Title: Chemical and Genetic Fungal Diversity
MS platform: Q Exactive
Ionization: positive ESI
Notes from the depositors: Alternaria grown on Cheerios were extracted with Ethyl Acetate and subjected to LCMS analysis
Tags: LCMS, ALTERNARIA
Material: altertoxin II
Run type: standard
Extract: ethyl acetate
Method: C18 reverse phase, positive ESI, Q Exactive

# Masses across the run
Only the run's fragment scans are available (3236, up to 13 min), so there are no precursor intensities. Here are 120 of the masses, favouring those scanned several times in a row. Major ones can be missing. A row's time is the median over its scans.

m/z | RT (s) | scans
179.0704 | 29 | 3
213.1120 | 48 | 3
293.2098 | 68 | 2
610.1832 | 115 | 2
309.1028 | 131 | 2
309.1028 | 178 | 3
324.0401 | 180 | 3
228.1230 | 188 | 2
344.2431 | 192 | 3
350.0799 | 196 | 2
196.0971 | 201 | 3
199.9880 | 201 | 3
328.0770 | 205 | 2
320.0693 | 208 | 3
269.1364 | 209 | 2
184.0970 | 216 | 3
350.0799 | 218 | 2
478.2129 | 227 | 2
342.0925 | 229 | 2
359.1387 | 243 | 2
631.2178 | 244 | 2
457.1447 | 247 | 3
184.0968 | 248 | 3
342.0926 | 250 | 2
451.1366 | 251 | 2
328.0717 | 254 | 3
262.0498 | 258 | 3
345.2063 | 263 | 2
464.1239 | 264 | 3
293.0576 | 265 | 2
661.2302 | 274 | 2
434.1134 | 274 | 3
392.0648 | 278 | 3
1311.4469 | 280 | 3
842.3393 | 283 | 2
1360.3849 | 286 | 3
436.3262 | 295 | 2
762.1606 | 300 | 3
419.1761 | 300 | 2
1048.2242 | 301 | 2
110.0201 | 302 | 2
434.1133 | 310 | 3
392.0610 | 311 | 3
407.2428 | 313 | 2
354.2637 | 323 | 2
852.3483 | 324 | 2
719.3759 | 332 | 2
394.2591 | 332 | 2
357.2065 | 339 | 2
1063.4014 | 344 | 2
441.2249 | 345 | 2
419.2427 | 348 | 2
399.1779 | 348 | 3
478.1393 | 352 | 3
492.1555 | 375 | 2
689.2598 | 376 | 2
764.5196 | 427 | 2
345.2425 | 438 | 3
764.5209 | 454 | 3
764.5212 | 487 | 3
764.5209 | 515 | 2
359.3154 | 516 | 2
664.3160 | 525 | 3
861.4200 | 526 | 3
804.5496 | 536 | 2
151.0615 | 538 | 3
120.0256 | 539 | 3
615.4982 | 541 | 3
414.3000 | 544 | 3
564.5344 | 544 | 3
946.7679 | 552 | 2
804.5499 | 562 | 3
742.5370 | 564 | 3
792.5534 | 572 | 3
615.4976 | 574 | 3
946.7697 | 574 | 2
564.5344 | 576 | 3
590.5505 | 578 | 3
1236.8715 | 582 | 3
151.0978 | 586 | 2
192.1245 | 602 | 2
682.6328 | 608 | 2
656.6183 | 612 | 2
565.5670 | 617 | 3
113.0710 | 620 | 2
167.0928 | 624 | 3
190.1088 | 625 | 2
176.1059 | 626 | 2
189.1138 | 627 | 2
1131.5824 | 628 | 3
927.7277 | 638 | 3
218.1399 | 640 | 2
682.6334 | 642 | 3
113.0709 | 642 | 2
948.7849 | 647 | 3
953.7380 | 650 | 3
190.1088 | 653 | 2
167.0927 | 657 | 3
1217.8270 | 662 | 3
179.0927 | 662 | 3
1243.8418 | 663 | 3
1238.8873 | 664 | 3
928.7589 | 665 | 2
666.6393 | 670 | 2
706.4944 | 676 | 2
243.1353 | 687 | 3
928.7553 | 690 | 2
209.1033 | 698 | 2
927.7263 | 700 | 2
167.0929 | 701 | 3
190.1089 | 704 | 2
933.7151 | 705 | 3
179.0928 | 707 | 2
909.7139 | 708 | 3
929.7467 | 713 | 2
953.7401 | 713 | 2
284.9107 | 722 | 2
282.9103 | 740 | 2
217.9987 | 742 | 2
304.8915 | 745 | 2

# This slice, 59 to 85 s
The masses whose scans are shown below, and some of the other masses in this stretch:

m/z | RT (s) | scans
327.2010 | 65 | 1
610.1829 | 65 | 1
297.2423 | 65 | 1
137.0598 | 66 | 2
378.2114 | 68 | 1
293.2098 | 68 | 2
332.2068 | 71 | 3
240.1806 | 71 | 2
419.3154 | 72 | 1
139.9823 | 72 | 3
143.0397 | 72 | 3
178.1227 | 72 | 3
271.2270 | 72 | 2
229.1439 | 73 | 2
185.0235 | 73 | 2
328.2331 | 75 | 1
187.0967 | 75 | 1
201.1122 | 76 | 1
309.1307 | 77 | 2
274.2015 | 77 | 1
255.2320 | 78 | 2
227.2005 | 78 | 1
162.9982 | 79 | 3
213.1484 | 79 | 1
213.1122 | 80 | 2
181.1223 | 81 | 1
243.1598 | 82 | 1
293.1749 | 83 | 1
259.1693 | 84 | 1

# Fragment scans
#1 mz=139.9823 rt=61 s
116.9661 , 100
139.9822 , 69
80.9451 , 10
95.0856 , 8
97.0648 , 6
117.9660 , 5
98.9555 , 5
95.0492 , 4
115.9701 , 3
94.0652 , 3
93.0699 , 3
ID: Not annotated.

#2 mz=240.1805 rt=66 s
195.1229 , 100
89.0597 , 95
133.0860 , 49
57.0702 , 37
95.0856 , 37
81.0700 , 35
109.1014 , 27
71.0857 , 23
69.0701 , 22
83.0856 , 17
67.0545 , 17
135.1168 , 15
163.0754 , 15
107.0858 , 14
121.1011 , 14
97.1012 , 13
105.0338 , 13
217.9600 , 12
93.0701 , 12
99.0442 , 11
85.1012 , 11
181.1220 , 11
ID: Likely formula C10H22O5 ([M+NH4]+, ion C10H26NO5+). A better scan would help confirm this.
Assigned peaks: 195.1229: C8H19O5+ (loss of C2H7N); 121.1011: C9H13+; 109.1014: C8H13+; 107.0858: C8H11+; 99.0442: C5H7O2+; 97.1012: C7H13+; 95.0856: C7H11+; 93.0701: C7H9+; 89.0597: C4H9O2+; 85.1012: C6H13+; 83.0856: C6H11+; 81.0700: C6H9+; 71.0857: C5H11+; 69.0701: C5H9+; 67.0545: C5H7+; 57.0702: C4H9+
Ranked candidates for C10H22O5 [M+NH4]+: 0.14 3,6,9,12-Tetraoxatetradecan-1-ol, CCOCCOCCOCCOCCO; 0.86 not listed

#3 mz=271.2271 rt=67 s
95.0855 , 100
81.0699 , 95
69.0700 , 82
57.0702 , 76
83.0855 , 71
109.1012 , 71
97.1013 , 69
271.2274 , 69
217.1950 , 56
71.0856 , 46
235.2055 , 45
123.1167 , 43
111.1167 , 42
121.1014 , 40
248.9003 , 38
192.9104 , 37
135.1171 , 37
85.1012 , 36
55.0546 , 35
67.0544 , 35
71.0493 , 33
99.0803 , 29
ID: Level 3: related to FA 18:2;O, with -C2H2 (-26.0157 Da). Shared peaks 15, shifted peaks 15. Formula C16H30O3, [M+H]+. The formula is firmer than the structure.
Assigned peaks: 271.2274: C16H31O3+ (precursor); 235.2055: C16H27O+ (loss of 2 H2O); 217.1950: C16H25+ (loss of 3 H2O); 135.1171: C10H15+; 123.1167: C9H15+; 121.1014: C9H13+; 111.1167: C8H15+; 109.1012: C8H13+; 99.0803: C6H11O+; 97.1013: C7H13+; 95.0855: C7H11+; 85.1012: C6H13+; 83.0855: C6H11+; 81.0699: C6H9+; 71.0856: C5H11+; 71.0493: C4H7O+; 69.0700: C5H9+; 67.0544: C5H7+; 57.0702: C4H9+; 55.0546: C4H7+

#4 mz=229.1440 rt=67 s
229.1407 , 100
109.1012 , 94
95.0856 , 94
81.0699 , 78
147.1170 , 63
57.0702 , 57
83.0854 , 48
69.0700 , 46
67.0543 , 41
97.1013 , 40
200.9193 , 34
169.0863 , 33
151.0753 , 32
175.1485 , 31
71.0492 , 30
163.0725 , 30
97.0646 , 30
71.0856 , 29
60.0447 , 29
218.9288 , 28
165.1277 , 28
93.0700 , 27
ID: Ion formula C12H21O4+; adduct and structure open.
Assigned peaks: 169.0863: C9H13O3+ (loss of C3H8O); 165.1277: C11H17O+ (loss of CH2O2 + H2O); 151.0753: C9H11O2+; 147.1170: C11H15+; 109.1012: C8H13+; 97.1013: C7H13+; 97.0646: C6H9O+; 95.0856: C7H11+; 93.0700: C7H9+; 83.0854: C6H11+; 81.0699: C6H9+; 71.0856: C5H11+; 71.0492: C4H7O+; 69.0700: C5H9+; 67.0543: C5H7+; 57.0702: C4H9+

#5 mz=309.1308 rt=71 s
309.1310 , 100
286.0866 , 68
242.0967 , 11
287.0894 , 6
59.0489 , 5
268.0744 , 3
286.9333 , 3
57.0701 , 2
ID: Tentative composition C14H22NaO6+. A better scan would help confirm this.

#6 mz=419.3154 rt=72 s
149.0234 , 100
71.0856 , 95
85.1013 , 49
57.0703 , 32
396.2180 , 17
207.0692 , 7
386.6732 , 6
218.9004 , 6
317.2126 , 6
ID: Likely formula C26H42O4 ([M+H]+, ion C26H43O4+). Likely class: Benzene and substituted derivatives.
Assigned peaks: 149.0234: C8H5O3+; 85.1013: C6H13+; 71.0856: C5H11+; 57.0703: C4H9+

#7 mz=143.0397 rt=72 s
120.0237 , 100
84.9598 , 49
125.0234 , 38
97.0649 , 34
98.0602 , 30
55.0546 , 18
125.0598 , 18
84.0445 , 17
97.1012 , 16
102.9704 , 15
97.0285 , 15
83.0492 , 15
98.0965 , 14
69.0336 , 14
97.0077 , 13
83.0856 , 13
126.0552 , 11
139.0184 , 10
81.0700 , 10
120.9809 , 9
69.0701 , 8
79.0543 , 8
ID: Low-mass fragments fit 98.0602 C5H8NO+, 97.0649 C6H9O+, 84.0445 C4H6NO+, 83.0492 C5H7O+, 81.0700 C6H9+, 79.0543 C6H7+, 69.0701 C5H9+, 69.0336 C4H5O+.

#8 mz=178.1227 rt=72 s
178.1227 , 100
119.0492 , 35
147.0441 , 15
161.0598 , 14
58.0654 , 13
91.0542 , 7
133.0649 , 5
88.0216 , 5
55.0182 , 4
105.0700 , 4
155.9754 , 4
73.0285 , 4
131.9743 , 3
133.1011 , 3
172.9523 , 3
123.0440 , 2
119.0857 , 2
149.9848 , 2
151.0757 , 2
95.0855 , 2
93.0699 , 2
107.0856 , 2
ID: Ion formula C11H16NO+; adduct and structure open.
Assigned peaks: 178.1227: C11H16NO+ (precursor); 133.1011: C10H13+ (loss of CH3NO); 133.0649: C9H9O+ (loss of C2H7N); 119.0857: C9H11+ (loss of C2H5NO); 119.0492: C8H7O+ (loss of C3H9N); 107.0856: C8H11+ (loss of C3H5NO); 105.0700: C8H9+ (loss of C3H7NO); 95.0855: C7H11+ (loss of C4H5NO); 93.0699: C7H9+ (loss of C4H7NO); 91.0542: C7H7+ (loss of C4H9NO); 58.0654: C3H8N+; 55.0182: C3H3O+
Ranked candidates for C11H16NO [M]+: 0.17 trimethyl(phenacyl)azanium, C[N+](C)(C)CC(=O)c1ccccc1; 0.83 not listed

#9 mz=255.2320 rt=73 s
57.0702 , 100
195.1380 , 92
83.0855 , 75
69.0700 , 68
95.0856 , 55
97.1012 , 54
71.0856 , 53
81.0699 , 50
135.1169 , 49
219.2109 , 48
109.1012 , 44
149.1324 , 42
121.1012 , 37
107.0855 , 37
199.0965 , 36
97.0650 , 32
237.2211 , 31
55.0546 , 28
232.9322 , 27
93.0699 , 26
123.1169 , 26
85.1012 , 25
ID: Ion formula C16H31O2+; adduct and structure open. Likely class: Fatty Acyls.
Assigned peaks: 237.2211: C16H29O+ (loss of H2O); 219.2109: C16H27+ (loss of 2 H2O); 135.1169: C10H15+; 123.1169: C9H15+; 121.1012: C9H13+; 109.1012: C8H13+; 107.0855: C8H11+; 97.1012: C7H13+; 97.0650: C6H9O+; 95.0856: C7H11+; 93.0699: C7H9+; 85.1012: C6H13+; 83.0855: C6H11+; 81.0699: C6H9+; 71.0856: C5H11+; 69.0700: C5H9+; 57.0702: C4H9+; 55.0546: C4H7+

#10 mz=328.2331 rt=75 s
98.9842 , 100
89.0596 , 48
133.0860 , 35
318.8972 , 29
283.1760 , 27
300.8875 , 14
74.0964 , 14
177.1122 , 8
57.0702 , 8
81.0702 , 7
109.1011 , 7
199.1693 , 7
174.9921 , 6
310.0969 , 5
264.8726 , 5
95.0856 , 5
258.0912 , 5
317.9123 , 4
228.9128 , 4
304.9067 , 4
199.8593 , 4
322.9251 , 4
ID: Tentative composition C14H34NO7+. Some main peaks are unassigned, so the spectrum may be mixed.

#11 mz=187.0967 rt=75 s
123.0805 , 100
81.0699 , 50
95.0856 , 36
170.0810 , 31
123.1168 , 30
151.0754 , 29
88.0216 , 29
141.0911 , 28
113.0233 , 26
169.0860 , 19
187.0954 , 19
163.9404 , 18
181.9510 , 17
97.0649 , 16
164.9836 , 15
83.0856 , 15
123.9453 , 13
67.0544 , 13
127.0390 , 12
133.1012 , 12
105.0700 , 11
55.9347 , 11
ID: Formula only (level 4): ion C9H15O4+; adduct uncertain.
Assigned peaks: 187.0954: C9H15O4+ (precursor); 169.0860: C9H13O3+ (loss of H2O); 151.0754: C9H11O2+ (loss of 2 H2O); 141.0911: C8H13O2+ (loss of CH2O2); 127.0390: C6H7O3+ (loss of C3H8O); 123.0805: C8H11O+ (loss of CH2O2 + H2O); 113.0233: C5H5O3+ (loss of C4H10O); 105.0700: C8H9+; 97.0649: C6H9O+ (loss of C3H6O3); 95.0856: C7H11+ (loss of C2H4O4); 83.0856: C6H11+; 81.0699: C6H9+; 67.0544: C5H7+

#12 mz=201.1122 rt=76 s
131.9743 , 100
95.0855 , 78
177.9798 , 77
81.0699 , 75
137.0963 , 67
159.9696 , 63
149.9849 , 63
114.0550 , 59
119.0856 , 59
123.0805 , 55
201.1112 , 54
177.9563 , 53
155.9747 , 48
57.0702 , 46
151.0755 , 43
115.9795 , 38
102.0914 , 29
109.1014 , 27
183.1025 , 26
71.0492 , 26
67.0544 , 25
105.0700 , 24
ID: Likely formula C10H16O4 ([M+H]+, ion C10H17O4+).
Assigned peaks: 201.1112: C10H17O4+ (precursor); 183.1025: C10H15O3+ (loss of H2O); 151.0755: C9H11O2+; 137.0963: C9H13O+ (loss of CH2O2 + H2O); 123.0805: C8H11O+ (loss of C2H6O3); 119.0856: C9H11+; 109.1014: C8H13+ (loss of C2H4O4); 105.0700: C8H9+; 95.0855: C7H11+; 81.0699: C6H9+; 71.0492: C4H7O+; 67.0544: C5H7+; 57.0702: C4H9+

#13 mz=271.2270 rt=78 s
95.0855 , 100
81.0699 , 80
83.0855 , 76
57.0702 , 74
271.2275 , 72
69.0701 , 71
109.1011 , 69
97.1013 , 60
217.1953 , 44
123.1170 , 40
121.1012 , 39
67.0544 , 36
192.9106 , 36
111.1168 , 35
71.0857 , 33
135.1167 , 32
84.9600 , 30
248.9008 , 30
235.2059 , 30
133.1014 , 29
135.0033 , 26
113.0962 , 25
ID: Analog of FA 18:2;O; mass difference -26.0157, -C2H2. 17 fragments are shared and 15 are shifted. That gives C16H30O3 ([M+H]+). Treat the relationship as a lead only.
Assigned peaks: 271.2275: C16H31O3+ (precursor); 235.2059: C16H27O+ (loss of 2 H2O); 217.1953: C16H25+ (loss of 3 H2O); 135.1167: C10H15+; 133.1014: C10H13+; 123.1170: C9H15+; 121.1012: C9H13+; 113.0962: C7H13O+; 111.1168: C8H15+; 109.1011: C8H13+; 97.1013: C7H13+; 95.0855: C7H11+; 83.0855: C6H11+; 81.0699: C6H9+; 71.0857: C5H11+; 69.0701: C5H9+; 67.0544: C5H7+; 57.0702: C4H9+

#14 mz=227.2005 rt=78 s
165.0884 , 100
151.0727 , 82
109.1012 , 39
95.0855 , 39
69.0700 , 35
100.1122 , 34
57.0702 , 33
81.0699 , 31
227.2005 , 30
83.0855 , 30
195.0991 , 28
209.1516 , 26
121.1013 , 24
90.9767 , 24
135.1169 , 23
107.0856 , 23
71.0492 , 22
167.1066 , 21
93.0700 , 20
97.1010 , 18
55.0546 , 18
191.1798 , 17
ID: Ion formula C14H27O2+; adduct and structure open.
Assigned peaks: 227.2005: C14H27O2+ (precursor); 191.1798: C14H23+ (loss of 2 H2O); 121.1013: C9H13+; 109.1012: C8H13+; 107.0856: C8H11+; 97.1010: C7H13+; 95.0855: C7H11+; 93.0700: C7H9+; 83.0855: C6H11+; 81.0699: C6H9+; 71.0492: C4H7O+; 69.0700: C5H9+; 57.0702: C4H9+; 55.0546: C4H7+

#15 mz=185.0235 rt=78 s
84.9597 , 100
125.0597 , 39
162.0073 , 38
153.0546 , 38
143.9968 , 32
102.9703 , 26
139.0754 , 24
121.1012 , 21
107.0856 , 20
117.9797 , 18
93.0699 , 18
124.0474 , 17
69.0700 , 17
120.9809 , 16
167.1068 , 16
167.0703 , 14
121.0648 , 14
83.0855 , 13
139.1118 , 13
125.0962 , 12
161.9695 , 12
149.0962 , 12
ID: Likely calcium adduct ion: CaC5H9N2O3+. A better scan would help confirm this.

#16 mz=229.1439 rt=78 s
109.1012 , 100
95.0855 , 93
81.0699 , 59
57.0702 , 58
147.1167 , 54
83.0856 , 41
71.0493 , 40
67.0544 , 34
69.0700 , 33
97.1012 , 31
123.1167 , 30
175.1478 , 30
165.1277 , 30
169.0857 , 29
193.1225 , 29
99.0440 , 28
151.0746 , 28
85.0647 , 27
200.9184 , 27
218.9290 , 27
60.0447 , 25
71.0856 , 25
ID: Likely formula C12H20O4 ([M+H]+, ion C12H21O4+).
Assigned peaks: 193.1225: C12H17O2+ (loss of 2 H2O); 169.0857: C9H13O3+ (loss of C3H8O); 165.1277: C11H17O+ (loss of CH2O2 + H2O); 151.0746: C9H11O2+; 147.1167: C11H15+; 123.1167: C9H15+; 109.1012: C8H13+; 99.0440: C5H7O2+; 97.1012: C7H13+; 95.0855: C7H11+; 85.0647: C5H9O+; 83.0856: C6H11+; 81.0699: C6H9+; 71.0856: C5H11+; 71.0493: C4H7O+; 69.0700: C5H9+; 67.0544: C5H7+; 57.0702: C4H9+

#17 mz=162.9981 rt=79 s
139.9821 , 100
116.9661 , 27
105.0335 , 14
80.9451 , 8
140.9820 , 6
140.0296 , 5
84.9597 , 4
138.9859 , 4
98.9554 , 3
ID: Likely inorganic or metal-containing ion.

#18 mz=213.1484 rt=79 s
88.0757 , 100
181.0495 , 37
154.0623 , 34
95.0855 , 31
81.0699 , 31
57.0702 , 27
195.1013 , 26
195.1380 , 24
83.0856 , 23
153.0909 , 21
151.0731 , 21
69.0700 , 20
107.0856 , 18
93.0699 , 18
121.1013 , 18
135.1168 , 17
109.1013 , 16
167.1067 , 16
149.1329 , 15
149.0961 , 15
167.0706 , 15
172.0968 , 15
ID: Likely formula C12H20O3 ([M+H]+, ion C12H21O3+).
Assigned peaks: 195.1380: C12H19O2+ (loss of H2O); 167.1067: C10H15O2+ (loss of C2H6O); 153.0909: C9H13O2+ (loss of C3H8O); 149.1329: C11H17+ (loss of CH2O2 + H2O); 149.0961: C10H13O+; 135.1168: C10H15+ (loss of C2H6O3); 121.1013: C9H13+ (loss of C3H8O3); 109.1013: C8H13+; 107.0856: C8H11+; 95.0855: C7H11+; 93.0699: C7H9+; 83.0856: C6H11+; 81.0699: C6H9+; 69.0700: C5H9+; 57.0702: C4H9+

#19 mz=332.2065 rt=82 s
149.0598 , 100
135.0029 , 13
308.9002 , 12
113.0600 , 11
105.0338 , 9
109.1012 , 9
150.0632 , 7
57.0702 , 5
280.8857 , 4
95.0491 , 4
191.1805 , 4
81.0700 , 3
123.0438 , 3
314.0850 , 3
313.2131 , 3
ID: Likely formula C16H26O6 ([M+NH4]+, ion C16H30NO6+). A better scan would help confirm this.
Assigned peaks: 149.0598: C9H9O2+; 113.0600: C6H9O2+; 109.1012: C8H13+; 105.0338: C7H5O+; 57.0702: C4H9+

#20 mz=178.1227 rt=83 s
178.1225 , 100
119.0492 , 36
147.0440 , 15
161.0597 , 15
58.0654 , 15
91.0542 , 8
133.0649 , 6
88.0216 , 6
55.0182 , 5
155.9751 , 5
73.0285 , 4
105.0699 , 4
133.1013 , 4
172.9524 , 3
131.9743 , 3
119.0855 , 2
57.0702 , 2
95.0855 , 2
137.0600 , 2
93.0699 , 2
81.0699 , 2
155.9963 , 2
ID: Ion formula C11H16NO+; adduct and structure open.
Assigned peaks: 178.1225: C11H16NO+ (precursor); 133.1013: C10H13+ (loss of CH3NO); 133.0649: C9H9O+ (loss of C2H7N); 119.0855: C9H11+ (loss of C2H5NO); 119.0492: C8H7O+ (loss of C3H9N); 105.0699: C8H9+ (loss of C3H7NO); 95.0855: C7H11+ (loss of C4H5NO); 93.0699: C7H9+ (loss of C4H7NO); 91.0542: C7H7+ (loss of C4H9NO); 81.0699: C6H9+ (loss of C5H7NO); 58.0654: C3H8N+; 57.0702: C4H9+; 55.0182: C3H3O+
Ranked candidates for C11H16NO [M]+: 0.17 trimethyl(phenacyl)azanium, C[N+](C)(C)CC(=O)c1ccccc1; 0.83 not listed

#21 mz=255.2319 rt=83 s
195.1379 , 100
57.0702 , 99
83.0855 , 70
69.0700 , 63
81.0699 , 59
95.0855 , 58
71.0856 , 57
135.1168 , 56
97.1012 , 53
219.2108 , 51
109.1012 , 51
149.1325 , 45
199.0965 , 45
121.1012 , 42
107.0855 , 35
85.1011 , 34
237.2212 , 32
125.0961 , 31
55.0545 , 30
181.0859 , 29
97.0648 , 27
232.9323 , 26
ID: Ion formula C16H31O2+; adduct and structure open. Likely class: Fatty Acyls.
Assigned peaks: 237.2212: C16H29O+ (loss of H2O); 219.2108: C16H27+ (loss of 2 H2O); 135.1168: C10H15+; 125.0961: C8H13O+; 121.1012: C9H13+; 109.1012: C8H13+; 107.0855: C8H11+; 97.1012: C7H13+; 97.0648: C6H9O+; 95.0855: C7H11+; 85.1011: C6H13+; 83.0855: C6H11+; 81.0699: C6H9+; 71.0856: C5H11+; 69.0700: C5H9+; 57.0702: C4H9+; 55.0545: C4H7+

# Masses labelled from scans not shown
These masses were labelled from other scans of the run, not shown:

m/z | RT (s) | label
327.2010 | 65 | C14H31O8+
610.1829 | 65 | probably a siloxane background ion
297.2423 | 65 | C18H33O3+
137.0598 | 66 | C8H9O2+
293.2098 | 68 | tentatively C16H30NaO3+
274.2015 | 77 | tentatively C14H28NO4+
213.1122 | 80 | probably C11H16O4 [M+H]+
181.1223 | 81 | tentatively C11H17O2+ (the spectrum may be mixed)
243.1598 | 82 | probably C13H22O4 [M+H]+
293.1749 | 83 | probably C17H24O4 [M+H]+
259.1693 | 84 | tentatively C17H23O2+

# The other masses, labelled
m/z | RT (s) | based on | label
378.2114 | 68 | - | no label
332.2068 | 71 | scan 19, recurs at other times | probably C16H26O6 [M+NH4]+ (perhaps background, or a peak's tail)
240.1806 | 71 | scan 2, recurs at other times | probably C10H22O5 [M+NH4]+ (perhaps background, or a peak's tail)
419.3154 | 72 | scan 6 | probably C26H42O4 [M+H]+
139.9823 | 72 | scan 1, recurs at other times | no label (perhaps background, or a peak's tail)
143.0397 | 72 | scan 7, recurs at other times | no label (perhaps background, or a peak's tail)
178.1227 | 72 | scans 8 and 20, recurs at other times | C11H16NO+ (perhaps background, or a peak's tail)
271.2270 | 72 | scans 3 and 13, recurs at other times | probably C16H30O3 [M+H]+ (perhaps background, or a peak's tail)
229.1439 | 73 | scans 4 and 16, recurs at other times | probably C12H20O4 [M+H]+ (perhaps background, or a peak's tail)
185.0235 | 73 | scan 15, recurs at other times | probably a calcium adduct ion (perhaps background, or a peak's tail)
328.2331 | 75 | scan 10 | tentatively C14H34NO7+ (the spectrum may be mixed)
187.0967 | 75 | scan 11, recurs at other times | C9H15O4+ (perhaps background, or a peak's tail)
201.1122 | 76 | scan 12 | probably C10H16O4 [M+H]+
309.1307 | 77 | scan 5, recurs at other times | tentatively C14H22NaO6+ (perhaps background, or a peak's tail)
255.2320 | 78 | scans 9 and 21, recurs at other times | C16H31O2+ (perhaps background, or a peak's tail)
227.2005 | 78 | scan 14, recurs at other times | C14H27O2+ (perhaps background, or a peak's tail)
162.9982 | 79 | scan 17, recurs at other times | probably an inorganic or metal-containing ion (perhaps background, or a peak's tail)
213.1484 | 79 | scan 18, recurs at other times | probably C12H20O3 [M+H]+ (perhaps background, or a peak's tail)